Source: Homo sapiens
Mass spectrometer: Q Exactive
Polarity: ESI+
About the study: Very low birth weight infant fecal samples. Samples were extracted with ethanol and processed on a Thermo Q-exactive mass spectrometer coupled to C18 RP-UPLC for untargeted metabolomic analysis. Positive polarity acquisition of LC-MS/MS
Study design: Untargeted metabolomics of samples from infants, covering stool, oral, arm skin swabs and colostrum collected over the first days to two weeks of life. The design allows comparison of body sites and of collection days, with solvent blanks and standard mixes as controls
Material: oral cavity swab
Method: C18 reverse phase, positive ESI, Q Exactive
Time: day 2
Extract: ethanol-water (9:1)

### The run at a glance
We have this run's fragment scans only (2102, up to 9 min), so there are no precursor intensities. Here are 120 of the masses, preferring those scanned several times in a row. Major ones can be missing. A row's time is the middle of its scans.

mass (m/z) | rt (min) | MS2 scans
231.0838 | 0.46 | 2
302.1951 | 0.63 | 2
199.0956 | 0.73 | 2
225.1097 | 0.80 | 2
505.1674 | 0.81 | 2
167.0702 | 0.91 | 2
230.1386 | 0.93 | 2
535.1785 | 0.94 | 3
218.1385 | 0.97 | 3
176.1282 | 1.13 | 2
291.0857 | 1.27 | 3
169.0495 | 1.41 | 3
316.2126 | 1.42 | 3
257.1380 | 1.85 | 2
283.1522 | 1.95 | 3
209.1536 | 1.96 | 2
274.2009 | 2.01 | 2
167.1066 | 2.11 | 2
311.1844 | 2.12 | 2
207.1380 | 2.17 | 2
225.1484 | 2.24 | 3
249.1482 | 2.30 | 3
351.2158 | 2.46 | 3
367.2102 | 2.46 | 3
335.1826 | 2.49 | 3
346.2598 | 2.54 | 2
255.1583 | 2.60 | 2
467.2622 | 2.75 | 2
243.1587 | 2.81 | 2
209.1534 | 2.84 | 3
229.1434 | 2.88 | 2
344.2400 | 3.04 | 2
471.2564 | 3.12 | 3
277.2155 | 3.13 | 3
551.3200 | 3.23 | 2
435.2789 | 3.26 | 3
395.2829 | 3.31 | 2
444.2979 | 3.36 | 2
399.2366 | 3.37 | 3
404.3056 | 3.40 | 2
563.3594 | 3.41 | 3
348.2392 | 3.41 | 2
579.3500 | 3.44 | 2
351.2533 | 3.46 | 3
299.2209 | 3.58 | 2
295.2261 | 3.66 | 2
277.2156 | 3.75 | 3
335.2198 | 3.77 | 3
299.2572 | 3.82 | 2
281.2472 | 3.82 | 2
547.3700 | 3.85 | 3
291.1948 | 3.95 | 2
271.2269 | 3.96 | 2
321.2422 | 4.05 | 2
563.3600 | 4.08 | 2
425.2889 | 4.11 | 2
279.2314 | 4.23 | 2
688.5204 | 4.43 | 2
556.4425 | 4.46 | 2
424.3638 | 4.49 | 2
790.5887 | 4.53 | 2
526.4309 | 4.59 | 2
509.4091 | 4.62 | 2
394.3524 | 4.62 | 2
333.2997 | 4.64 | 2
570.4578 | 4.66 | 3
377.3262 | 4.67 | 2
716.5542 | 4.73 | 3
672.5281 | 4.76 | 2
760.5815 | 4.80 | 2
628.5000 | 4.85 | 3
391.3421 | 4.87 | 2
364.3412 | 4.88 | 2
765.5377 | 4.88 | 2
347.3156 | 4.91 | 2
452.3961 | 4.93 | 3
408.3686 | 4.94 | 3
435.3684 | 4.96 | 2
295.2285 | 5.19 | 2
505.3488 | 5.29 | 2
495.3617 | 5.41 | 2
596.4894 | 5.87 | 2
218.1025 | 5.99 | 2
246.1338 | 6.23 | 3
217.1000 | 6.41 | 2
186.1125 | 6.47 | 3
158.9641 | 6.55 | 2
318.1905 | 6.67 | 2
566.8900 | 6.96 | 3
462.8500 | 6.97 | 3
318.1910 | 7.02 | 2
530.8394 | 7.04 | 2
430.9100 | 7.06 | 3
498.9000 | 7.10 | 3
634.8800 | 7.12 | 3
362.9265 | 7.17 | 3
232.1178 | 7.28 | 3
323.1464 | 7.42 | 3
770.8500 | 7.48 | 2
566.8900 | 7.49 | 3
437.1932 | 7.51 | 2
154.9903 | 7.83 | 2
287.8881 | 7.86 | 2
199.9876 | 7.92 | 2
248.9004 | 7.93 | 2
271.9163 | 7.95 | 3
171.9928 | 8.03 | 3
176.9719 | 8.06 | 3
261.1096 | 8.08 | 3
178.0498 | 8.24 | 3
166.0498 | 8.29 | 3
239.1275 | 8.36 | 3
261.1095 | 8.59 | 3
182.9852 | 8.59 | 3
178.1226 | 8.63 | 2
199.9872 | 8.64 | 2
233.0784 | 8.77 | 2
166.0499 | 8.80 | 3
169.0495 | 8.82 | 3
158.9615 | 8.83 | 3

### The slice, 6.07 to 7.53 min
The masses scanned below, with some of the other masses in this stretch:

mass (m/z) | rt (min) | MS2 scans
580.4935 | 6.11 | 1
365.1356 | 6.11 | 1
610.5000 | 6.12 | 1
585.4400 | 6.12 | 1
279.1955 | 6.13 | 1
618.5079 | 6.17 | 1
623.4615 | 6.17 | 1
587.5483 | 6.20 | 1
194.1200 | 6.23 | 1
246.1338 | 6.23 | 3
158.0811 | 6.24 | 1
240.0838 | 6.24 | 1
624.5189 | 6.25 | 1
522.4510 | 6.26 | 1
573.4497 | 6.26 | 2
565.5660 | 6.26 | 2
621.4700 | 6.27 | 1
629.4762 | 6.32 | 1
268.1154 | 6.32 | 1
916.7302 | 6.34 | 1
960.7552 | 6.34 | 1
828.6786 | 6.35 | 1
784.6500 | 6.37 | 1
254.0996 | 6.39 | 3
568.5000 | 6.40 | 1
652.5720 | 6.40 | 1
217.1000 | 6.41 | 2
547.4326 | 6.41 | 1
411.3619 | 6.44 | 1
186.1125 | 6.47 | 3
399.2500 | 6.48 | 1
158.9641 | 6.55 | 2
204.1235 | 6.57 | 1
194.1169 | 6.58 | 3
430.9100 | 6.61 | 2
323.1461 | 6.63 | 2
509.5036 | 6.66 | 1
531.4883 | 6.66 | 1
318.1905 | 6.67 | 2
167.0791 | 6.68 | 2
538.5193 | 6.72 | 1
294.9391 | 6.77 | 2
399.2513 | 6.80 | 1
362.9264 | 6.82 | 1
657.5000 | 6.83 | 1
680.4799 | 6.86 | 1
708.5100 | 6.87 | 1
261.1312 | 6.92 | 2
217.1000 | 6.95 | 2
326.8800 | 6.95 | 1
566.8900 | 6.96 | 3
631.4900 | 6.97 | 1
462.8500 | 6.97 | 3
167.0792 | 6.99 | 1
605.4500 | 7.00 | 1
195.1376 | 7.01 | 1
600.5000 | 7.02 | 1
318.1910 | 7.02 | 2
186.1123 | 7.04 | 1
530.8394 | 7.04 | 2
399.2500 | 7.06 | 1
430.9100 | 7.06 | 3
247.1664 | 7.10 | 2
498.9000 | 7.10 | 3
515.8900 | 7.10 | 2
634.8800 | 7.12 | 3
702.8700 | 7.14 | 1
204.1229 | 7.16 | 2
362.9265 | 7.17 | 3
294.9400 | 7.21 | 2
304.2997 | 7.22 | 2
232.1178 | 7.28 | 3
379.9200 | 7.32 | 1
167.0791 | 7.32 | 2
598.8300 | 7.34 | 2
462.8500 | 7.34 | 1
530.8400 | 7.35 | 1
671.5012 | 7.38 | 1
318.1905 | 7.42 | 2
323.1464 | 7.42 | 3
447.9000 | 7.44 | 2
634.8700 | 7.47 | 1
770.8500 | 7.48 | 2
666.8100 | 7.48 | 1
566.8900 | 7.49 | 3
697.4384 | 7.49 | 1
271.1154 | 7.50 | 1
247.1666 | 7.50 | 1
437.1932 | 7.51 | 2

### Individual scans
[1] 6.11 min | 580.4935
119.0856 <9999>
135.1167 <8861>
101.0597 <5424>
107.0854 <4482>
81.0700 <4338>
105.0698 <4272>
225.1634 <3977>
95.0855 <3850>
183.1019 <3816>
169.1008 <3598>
Candidate ion formulas, none certain: C35H66NO5+, score 0.80. Top candidate: [M+NH4]+ of C35H62O5. Under C35H66NO5+: assigned ions: 225.1634 C17H21+, 183.1019 C10H15O3+, 169.1008 C13H13+, 135.1167 C10H15+, 119.0856 C9H11+, 107.0854 C8H11+, 105.0698 C8H9+, 101.0597 C5H9O2+, 95.0855 C7H11+, 81.0700 C6H9+.

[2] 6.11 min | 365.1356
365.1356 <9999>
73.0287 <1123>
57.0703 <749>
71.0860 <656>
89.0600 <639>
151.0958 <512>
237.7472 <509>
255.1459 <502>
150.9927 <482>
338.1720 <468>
Tentatively Di(propylene glycol) dibenzoate, CC(COCC(C)OC(=O)c1ccccc1)OC(=O)c1ccccc1 (C20H22O5, [M+Na]+). Class: Benzene and substituted derivatives. This ion alone may not settle the call.
Fragment ions:
- 365.1356 precursor
- 151.0958 C6H15O4+
- 73.0287 C3H5O2+
- 71.0860 C5H11+
- 57.0703 C4H9+

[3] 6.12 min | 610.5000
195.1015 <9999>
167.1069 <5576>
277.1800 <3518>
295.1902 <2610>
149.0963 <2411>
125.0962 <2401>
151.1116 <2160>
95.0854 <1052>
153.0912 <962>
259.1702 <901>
Low-mass fragments fit 95.0854 C7H11+.

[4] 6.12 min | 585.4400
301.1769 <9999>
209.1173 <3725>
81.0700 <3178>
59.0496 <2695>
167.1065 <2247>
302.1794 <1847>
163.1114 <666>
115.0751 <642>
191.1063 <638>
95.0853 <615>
Low-mass fragments fit 95.0853 C7H11+, 81.0700 C6H9+, 59.0496 C3H7O+.

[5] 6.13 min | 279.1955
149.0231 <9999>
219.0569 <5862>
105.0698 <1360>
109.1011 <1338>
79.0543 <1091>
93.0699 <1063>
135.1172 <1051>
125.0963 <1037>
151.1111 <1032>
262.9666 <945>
Tentative composition C17H27O3+. This scan alone may not settle the call.

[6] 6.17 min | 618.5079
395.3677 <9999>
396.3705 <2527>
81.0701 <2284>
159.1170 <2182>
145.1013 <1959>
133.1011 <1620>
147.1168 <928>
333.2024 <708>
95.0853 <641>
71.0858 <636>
Likely formula C38H64O5 ([M+NH4]+, ion C38H68NO5+).
Fragment ions:
- 395.3677 C29H47+
- 159.1170 C12H15+
- 147.1168 C11H15+
- 145.1013 C11H13+
- 95.0853 C7H11+
- 81.0701 C6H9+
- 71.0858 C5H11+

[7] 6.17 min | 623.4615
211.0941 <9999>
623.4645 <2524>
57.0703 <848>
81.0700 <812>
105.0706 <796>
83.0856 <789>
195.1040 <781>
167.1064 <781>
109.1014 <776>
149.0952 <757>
Comes out with scan 6, and together they fit one molecule, C38H64O5, as [M+NH4]+ there and [M+Na]+ here. The ion is then C38H64NaO5+.
Fragment ions:
- 623.4645 precursor
- 211.0941 C9H16NaO4+
- 167.1064 C10H15O2+
- 149.0952 C10H13O+
- 109.1014 C8H13+
- 105.0706 C8H9+
- 83.0856 C6H11+
- 81.0700 C6H9+
- 57.0703 C4H9+

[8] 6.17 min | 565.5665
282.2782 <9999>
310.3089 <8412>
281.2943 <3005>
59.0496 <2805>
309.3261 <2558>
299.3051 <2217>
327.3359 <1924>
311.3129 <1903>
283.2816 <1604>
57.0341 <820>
[M+H]+ of C36H72N2O2; probably N-[2-(hexadecanoylamino)ethyl]octadecanamide, CCCCCCCCCCCCCCCCCC(=O)NCCNC(=O)CCCCCCCCCCCCCCC or a near isomer. Class: Fatty Acyls.
Fragment ions:
- 327.3359 C20H43N2O+
- 310.3089 C20H40NO+
- 309.3261 C20H41N2+
- 299.3051 C18H39N2O+
- 282.2782 C18H36NO+
- 281.2943 C18H37N2+
- 59.0496 C3H7O+
- 57.0341 C3H5O+

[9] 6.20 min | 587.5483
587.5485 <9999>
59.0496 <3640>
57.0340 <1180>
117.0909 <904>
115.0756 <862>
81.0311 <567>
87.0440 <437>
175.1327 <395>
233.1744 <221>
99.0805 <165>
Elutes with scan 8, and the two masses fit one molecule, C36H72N2O2, as [M+H]+ there and [M+Na]+ here. [M+Na]+ of C36H72N2O2; probably N-[2-(hexadecanoylamino)ethyl]octadecanamide, CCCCCCCCCCCCCCCCCC(=O)NCCNC(=O)CCCCCCCCCCCCCCC or a near isomer. Class: Fatty Acyls. This ion alone may not settle the call.
Fragment ions:
- 587.5485 precursor
- 117.0909 C6H13O2+
- 115.0756 C6H11O2+
- 99.0805 C6H11O+
- 87.0440 C4H7O2+
- 81.0311 C3H6NaO+
- 59.0496 C3H7O+
- 57.0340 C3H5O+

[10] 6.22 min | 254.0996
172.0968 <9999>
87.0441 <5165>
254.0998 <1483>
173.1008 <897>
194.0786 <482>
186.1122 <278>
Tentatively 2-[acetyl(2-acetyloxyethyl)amino]ethyl acetate, CC(=O)OCCN(CCOC(C)=O)C(C)=O (C10H17NO5, [M+Na]+). Class: Carboxylic acids and derivatives.
Fragment ions:
- 254.0998 precursor
- 194.0786 C8H13NNaO3+ (C2H4O2 lost)
- 172.0968 C8H14NO3+ (C2H3NaO2 lost)
- 87.0441 C4H7O2+
Candidates for C10H17NO5 [M+Na]+, with the chance of each:
- 2-[acetyl(2-acetyloxyethyl)amino]ethyl acetate, CC(=O)OCCN(CCOC(C)=O)C(C)=O, p=0.65
- something else, p=0.35

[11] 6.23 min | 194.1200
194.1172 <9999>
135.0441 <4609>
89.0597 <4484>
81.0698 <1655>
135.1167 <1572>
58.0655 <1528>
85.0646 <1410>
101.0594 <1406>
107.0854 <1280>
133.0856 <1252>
Low-mass fragments fit 89.0597 C4H9O2+, 58.0655 C3H8N+.

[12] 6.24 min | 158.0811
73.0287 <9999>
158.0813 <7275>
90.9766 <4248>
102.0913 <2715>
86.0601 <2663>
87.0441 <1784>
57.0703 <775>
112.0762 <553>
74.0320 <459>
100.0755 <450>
Tentative composition C7H12NO3+.
Fragment ions:
- 158.0813 precursor
- 112.0762 C6H10NO+ (CH2O2 lost)
- 102.0913 C5H12NO+ (C2O2 lost)
- 100.0755 C5H10NO+ (C2H2O2 lost)
- 87.0441 C4H7O2+ (C3H5NO lost)
- 86.0601 C4H8NO+ (C3H4O2 lost)
- 73.0287 C3H5O2+ (C4H7NO lost)
- 57.0703 C4H9+

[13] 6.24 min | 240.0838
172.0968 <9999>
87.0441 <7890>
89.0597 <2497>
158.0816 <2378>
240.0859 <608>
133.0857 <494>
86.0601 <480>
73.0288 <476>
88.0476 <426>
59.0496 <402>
Likely formula C9H15NO5 ([M+Na]+, ion C9H15NNaO5+). This ion alone may not settle the call.
Fragment ions:
- 240.0859 precursor
- 172.0968 C8H14NO3+ (CHNaO2 lost)
- 158.0816 C7H12NO3+ (C2H3NaO2 lost)
- 89.0597 C4H9O2+
- 87.0441 C4H7O2+
- 86.0601 C4H8NO+
- 73.0288 C3H5O2+
- 59.0496 C3H7O+

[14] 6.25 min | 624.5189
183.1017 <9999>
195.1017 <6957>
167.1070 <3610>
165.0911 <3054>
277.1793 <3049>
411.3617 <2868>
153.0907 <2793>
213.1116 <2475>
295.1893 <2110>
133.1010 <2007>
Tentative composition C37H70NO6+.
Fragment ions:
- 295.1893 C17H27O4+
- 277.1793 C17H25O3+
- 213.1116 C11H17O4+
- 195.1017 C11H15O3+
- 183.1017 C10H15O3+
- 167.1070 C10H15O2+
- 165.0911 C10H13O2+
- 153.0907 C9H13O2+

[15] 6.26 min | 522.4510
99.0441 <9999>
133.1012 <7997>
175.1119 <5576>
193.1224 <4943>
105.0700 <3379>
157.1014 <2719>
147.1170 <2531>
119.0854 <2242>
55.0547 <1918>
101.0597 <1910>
Candidate ion formulas, none certain: C32H60NO4+, score 0.80. Under C32H60NO4+: assigned ions: 193.1224 C12H17O2+, 175.1119 C12H15O+, 157.1014 C12H13+, 147.1170 C11H15+, 119.0854 C9H11+, 105.0700 C8H9+, 101.0597 C5H9O2+, 99.0441 C5H7O2+, 55.0547 C4H7+.

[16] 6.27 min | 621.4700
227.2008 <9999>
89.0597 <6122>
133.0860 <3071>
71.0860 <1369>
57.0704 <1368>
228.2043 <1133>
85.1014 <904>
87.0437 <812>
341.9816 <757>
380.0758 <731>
Candidate ion formulas, none certain: C35H66NaO7+, score 0.28. Low-mass fragments fit 89.0597 C4H9O2+, 87.0437 C4H7O2+, 85.1014 C6H13+, 71.0860 C5H11+, 57.0704 C4H9+.

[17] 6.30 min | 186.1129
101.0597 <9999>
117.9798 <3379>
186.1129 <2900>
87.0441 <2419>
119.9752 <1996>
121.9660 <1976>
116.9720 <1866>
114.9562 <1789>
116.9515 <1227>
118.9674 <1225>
Tentative composition C9H16NO3+. Some main peaks are unassigned, so the spectrum may be mixed.

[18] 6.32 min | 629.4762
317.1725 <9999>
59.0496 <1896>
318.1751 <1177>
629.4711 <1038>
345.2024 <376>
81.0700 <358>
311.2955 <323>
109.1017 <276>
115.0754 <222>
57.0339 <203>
Tentative composition C37H66NaO6+.
Fragment ions:
- 629.4711 precursor
- 317.1725 C17H26NaO4+
- 59.0496 C3H7O+

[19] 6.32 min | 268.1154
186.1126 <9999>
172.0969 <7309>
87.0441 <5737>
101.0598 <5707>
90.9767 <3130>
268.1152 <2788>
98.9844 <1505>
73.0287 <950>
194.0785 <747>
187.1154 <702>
Likely formula C11H19NO5 ([M+Na]+, ion C11H19NNaO5+). Class: Carboxylic acids and derivatives. This ion alone may not settle the call.
Fragment ions:
- 268.1152 precursor
- 194.0785 C8H13NNaO3+ (C3H6O2 lost)
- 186.1126 C9H16NO3+ (C2H3NaO2 lost)
- 172.0969 C8H14NO3+ (C3H5NaO2 lost)
- 101.0598 C5H9O2+
- 87.0441 C4H7O2+
- 73.0287 C3H5O2+

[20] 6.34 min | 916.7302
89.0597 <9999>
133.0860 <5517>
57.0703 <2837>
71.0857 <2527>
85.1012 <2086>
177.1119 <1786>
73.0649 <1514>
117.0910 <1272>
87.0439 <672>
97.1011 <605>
Low-mass fragments fit 97.1011 C7H13+, 89.0597 C4H9O2+, 87.0439 C4H7O2+, 85.1012 C6H13+, 71.0857 C5H11+, 57.0703 C4H9+.

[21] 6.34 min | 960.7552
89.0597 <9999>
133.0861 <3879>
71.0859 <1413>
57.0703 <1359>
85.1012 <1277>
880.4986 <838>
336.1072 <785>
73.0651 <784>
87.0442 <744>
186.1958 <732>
Likely formula C50H102O15 ([M+NH4]+, ion C50H106NO15+).
Fragment ions:
- 89.0597 C4H9O2+
- 87.0442 C4H7O2+
- 85.1012 C6H13+
- 73.0651 C4H9O+
- 71.0859 C5H11+
- 57.0703 C4H9+
Candidates for C50H102O15 [M+NH4]+, with the chance of each:
- CCCCCCCCCCCCCCCCCCCCCCOCCOCCOCCOCCOCCOCCOCCOCCOCCOCCOCCOCCOCCOCCO (in silico), p=0.15
- something else, p=0.85

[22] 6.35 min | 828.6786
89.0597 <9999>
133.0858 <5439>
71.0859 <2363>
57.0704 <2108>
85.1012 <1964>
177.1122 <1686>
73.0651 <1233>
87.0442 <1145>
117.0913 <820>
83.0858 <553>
Tentative composition C44H94NO12+.
Fragment ions:
- 117.0913 C6H13O2+
- 87.0442 C4H7O2+
- 85.1012 C6H13+
- 83.0858 C6H11+
- 73.0651 C4H9O+
- 71.0859 C5H11+
- 57.0704 C4H9+
Candidates for C44H90O12 [M+NH4]+, with the chance of each:
- CCCCCCCCCCCCCCCCCCCCCCOCCOCCOCCOCCOCCOCCOCCOCCOCCOCCOCCO (in silico), p=0.17
- something else, p=0.83

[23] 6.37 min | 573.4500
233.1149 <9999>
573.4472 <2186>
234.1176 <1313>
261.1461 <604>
Tentative composition C36H61O5+. This scan alone may not settle the call. Some main peaks are unassigned, so the spectrum may be mixed.

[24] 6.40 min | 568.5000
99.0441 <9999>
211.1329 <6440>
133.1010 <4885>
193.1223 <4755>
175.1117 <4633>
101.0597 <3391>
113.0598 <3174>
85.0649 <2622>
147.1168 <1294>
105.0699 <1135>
Low-mass fragments fit 147.1168 C11H15+, 105.0699 C8H9+.

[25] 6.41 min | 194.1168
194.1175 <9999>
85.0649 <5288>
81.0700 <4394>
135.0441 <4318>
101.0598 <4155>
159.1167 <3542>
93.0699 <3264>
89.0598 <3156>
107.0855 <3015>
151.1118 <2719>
Tentative composition C11H16NO2+.
Fragment ions:
- 194.1175 precursor
- 151.1118 C10H15O+ (HNCO lost)
- 135.0441 C8H7O2+ (C3H9N lost)
- 107.0855 C8H11+ (C3H5NO2 lost)
- 101.0598 C5H9O2+ (C6H7N lost)
- 93.0699 C7H9+
- 85.0649 C5H9O+
- 81.0700 C6H9+

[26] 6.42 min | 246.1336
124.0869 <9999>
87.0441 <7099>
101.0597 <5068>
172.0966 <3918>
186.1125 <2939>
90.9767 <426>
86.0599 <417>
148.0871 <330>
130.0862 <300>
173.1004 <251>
Likely formula C11H19NO5 ([M+H]+, ion C11H20NO5+). Class: Carboxylic acids and derivatives.
Fragment ions:
- 186.1125 C9H16NO3+ (C2H4O2 lost)
- 172.0966 C8H14NO3+ (C3H6O2 lost)
- 101.0597 C5H9O2+
- 87.0441 C4H7O2+
- 86.0599 C4H8NO+
Candidates for C11H19NO5 [M+H]+, with the chance of each:
- CCC(=O)OCCN(CCOC(C)=O)C(C)=O (in silico), p=0.14
- CCC(=O)N(CCOC(C)=O)CCOC(C)=O (in silico), p=0.05
- something else, p=0.81

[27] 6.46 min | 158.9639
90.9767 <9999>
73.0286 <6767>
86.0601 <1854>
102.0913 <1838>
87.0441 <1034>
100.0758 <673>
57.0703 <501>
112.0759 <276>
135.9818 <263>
Not annotated.

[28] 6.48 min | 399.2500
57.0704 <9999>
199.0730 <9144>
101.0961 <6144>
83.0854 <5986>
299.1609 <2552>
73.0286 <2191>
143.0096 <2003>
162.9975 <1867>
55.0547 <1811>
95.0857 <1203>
[M+H]+ of C18H39O7P, probably Tri(butoxyethyl)phosphate, CCCCOCCOP(=O)(OCCOCCCC)OCCOCCCC.
Fragment ions:
- 299.1609 C12H28O6P+ from *OP(=O)(OCCOCCCC)OCCOCCCC
- 199.0730 C6H16O5P+
- 143.0096 C2H8O5P+
- 101.0961 C6H13O+ from *CCOCCCC
- 95.0857 C7H11+
- 83.0854 C6H11+
- 73.0286 C3H5O2+
- 57.0704 C4H9+ from *CCCC
- 55.0547 C4H7+
Candidates for C18H39O7P [M+H]+, with the chance of each:
- Tri(butoxyethyl)phosphate, CCCCOCCOP(=O)(OCCOCCCC)OCCOCCCC, p=0.83
- something else, p=0.17

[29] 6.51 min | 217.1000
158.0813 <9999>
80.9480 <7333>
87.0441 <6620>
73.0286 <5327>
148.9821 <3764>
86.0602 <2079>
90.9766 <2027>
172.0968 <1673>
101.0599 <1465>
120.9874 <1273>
Low-mass fragments fit 87.0441 C4H7O2+, 86.0602 C4H8NO+, 73.0286 C3H5O2+.

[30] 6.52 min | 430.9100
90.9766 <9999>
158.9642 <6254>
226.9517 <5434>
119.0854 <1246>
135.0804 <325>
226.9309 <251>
Likely salt cluster ion.

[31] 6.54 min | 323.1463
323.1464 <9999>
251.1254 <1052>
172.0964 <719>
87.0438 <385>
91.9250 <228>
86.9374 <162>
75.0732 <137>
Tentative composition C15H24NaO6+. This scan alone may not settle the call.
Fragment ions:
- 323.1464 precursor
- 251.1254 C12H20NaO4+ (C3H4O2 lost)
- 87.0438 C4H7O2+

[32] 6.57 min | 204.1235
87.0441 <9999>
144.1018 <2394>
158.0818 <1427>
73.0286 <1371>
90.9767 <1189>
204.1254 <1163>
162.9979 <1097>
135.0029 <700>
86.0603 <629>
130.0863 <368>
Tentative composition C9H18NO4+.
Fragment ions:
- 204.1254 precursor
- 158.0818 C7H12NO3+ (C2H6O lost)
- 144.1018 C7H14NO2+ (C2H4O2 lost)
- 87.0441 C4H7O2+
- 86.0603 C4H8NO+
- 73.0286 C3H5O2+

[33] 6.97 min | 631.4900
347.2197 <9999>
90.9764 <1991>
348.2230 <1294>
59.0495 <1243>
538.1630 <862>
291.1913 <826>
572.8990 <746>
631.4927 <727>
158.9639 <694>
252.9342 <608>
Low-mass fragments fit 59.0495 C3H7O+.

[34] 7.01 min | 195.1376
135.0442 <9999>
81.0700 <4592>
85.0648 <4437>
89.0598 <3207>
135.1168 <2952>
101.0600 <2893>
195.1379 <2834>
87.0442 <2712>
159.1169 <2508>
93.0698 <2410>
Ion formula C12H19O2+; adduct and structure open.
Fragment ions:
- 195.1379 precursor
- 159.1169 C12H15+ (2 H2O lost)
- 135.1168 C10H15+ (C2H4O2 lost)
- 101.0600 C5H9O2+ (C7H10 lost)
- 93.0698 C7H9+
- 87.0442 C4H7O2+
- 85.0648 C5H9O+
- 81.0700 C6H9+

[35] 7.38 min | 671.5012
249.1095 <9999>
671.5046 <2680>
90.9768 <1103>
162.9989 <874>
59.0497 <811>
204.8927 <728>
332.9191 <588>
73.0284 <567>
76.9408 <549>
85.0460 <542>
Low-mass fragments fit 73.0284 C3H5O2+, 59.0497 C3H7O+.

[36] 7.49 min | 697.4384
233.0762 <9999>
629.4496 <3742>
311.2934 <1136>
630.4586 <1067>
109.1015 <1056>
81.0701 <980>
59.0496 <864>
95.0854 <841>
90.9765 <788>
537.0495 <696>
Low-mass fragments fit 109.1015 C8H13+, 95.0854 C7H11+, 81.0701 C6H9+, 59.0496 C3H7O+.

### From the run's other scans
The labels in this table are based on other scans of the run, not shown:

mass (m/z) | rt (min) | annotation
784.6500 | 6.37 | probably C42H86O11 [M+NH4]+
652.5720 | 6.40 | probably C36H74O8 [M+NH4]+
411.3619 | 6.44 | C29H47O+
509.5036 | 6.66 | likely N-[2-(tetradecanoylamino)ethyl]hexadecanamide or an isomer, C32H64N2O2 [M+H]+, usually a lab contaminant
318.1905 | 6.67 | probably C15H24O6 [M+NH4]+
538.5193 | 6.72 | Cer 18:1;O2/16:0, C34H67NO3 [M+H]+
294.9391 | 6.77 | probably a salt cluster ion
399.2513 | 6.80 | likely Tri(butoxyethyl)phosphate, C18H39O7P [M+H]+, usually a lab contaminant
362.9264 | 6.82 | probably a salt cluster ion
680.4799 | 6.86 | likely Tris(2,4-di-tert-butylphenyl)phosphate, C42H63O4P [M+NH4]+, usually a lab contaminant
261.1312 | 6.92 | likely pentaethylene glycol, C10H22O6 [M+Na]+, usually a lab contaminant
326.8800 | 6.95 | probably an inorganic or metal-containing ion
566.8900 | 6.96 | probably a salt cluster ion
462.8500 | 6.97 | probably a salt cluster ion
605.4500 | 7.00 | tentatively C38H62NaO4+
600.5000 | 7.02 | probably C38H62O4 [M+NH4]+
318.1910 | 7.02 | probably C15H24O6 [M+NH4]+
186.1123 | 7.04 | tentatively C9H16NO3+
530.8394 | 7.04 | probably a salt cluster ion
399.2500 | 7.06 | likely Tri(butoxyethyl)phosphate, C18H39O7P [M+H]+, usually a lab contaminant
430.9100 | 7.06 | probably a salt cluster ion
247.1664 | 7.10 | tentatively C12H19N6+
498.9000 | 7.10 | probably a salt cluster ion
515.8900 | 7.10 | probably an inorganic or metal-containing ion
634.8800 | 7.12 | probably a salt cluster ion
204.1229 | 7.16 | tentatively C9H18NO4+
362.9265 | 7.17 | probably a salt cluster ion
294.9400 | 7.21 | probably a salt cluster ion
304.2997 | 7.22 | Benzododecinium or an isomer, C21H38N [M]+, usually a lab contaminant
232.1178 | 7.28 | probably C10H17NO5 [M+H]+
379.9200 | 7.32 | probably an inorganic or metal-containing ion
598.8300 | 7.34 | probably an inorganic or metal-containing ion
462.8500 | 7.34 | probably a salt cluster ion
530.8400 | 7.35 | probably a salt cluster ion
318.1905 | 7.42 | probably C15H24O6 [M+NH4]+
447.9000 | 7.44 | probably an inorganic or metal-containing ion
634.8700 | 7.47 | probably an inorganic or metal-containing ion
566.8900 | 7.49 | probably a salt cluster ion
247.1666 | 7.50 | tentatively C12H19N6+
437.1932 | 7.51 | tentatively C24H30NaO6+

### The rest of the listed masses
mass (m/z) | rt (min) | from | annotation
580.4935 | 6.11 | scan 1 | no label
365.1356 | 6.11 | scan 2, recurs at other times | tentatively Di(propylene glycol) dibenzoate, C20H22O5 [M+Na]+, usually a lab contaminant (perhaps background, or a peak's tail)
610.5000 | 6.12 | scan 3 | no label
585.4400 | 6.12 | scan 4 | no label
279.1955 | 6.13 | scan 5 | tentatively C17H27O3+
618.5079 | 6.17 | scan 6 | probably C38H64O5 [M+NH4]+
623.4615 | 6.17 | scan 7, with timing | probably [M+Na]+ of the molecule that gives 618.5079 (C38H64O5)
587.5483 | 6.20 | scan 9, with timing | probably [M+Na]+ of the molecule that gives 565.5660 (likely N-[2-(hexadecanoylamino)ethyl]octadecanamide or an isomer), usually a lab contaminant
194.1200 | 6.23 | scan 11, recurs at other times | no label (perhaps background, or a peak's tail)
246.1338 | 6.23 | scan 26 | probably C11H19NO5 [M+H]+
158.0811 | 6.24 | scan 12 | tentatively C7H12NO3+
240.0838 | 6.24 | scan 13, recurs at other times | probably C9H15NO5 [M+Na]+ (perhaps background, or a peak's tail)
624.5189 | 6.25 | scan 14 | tentatively C37H70NO6+
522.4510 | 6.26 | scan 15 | no label
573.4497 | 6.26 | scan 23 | tentatively C36H61O5+ (the spectrum may be mixed)
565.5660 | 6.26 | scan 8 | likely N-[2-(hexadecanoylamino)ethyl]octadecanamide or an isomer, C36H72N2O2 [M+H]+, usually a lab contaminant
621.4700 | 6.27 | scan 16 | no label
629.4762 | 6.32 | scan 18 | tentatively C37H66NaO6+
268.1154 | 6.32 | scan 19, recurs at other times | probably C11H19NO5 [M+Na]+ (perhaps background, or a peak's tail)
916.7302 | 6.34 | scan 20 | no label
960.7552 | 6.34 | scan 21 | probably C50H102O15 [M+NH4]+
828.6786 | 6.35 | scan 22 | tentatively C44H94NO12+
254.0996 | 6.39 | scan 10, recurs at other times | tentatively 2-[acetyl(2-acetyloxyethyl)amino]ethyl acetate, C10H17NO5 [M+Na]+, usually a lab contaminant (perhaps background, or a peak's tail)
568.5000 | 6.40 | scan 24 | no label
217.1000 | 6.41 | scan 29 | no label
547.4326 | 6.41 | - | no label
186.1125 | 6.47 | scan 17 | tentatively C9H16NO3+ (the spectrum may be mixed)
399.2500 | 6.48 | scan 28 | likely Tri(butoxyethyl)phosphate, C18H39O7P [M+H]+, usually a lab contaminant
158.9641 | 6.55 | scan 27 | no label
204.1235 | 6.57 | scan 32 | tentatively C9H18NO4+
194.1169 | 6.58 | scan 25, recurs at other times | tentatively C11H16NO2+ (perhaps background, or a peak's tail)
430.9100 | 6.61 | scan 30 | probably a salt cluster ion
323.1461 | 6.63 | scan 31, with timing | probably [M+Na]+ of the molecule that gives 318.1905 (C15H24O6)
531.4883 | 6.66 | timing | probably [M+Na]+ of the molecule that gives 509.5036 (C32H64N2O2), usually a lab contaminant
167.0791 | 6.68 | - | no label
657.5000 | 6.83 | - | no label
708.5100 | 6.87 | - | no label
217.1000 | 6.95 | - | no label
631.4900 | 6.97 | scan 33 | no label
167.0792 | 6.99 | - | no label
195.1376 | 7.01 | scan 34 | C12H19O2+
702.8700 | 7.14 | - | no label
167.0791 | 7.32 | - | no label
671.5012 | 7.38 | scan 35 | no label
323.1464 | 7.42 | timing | probably [M+Na]+ of the molecule that gives 318.1905 (C15H24O6)
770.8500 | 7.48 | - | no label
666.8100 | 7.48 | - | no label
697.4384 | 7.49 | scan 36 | no label
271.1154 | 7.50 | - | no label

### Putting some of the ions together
- At 6.17 min, 2 masses probably come from one molecule, C38H64O5: 618.5079 [M+NH4]+ and 623.4615 [M+Na]+.
- At 6.26 min, 2 masses probably come from one molecule, likely N-[2-(hexadecanoylamino)ethyl]octadecanamide or an isomer (C36H72N2O2), usually a lab contaminant: 565.5660 [M+H]+ and 587.5483 [M+Na]+.
- At 6.66 min, 2 masses probably come from one molecule, likely N-[2-(tetradecanoylamino)ethyl]hexadecanamide or an isomer (C32H64N2O2), usually a lab contaminant: 509.5036 [M+H]+ and 531.4883 [M+Na]+.
- At 6.67 min, 2 masses probably come from one molecule, C15H24O6: 318.1905 [M+NH4]+ and 323.1461 [M+Na]+.
- At 7.42 min, 2 masses probably come from one molecule, C15H24O6: 318.1905 [M+NH4]+ and 323.1464 [M+Na]+.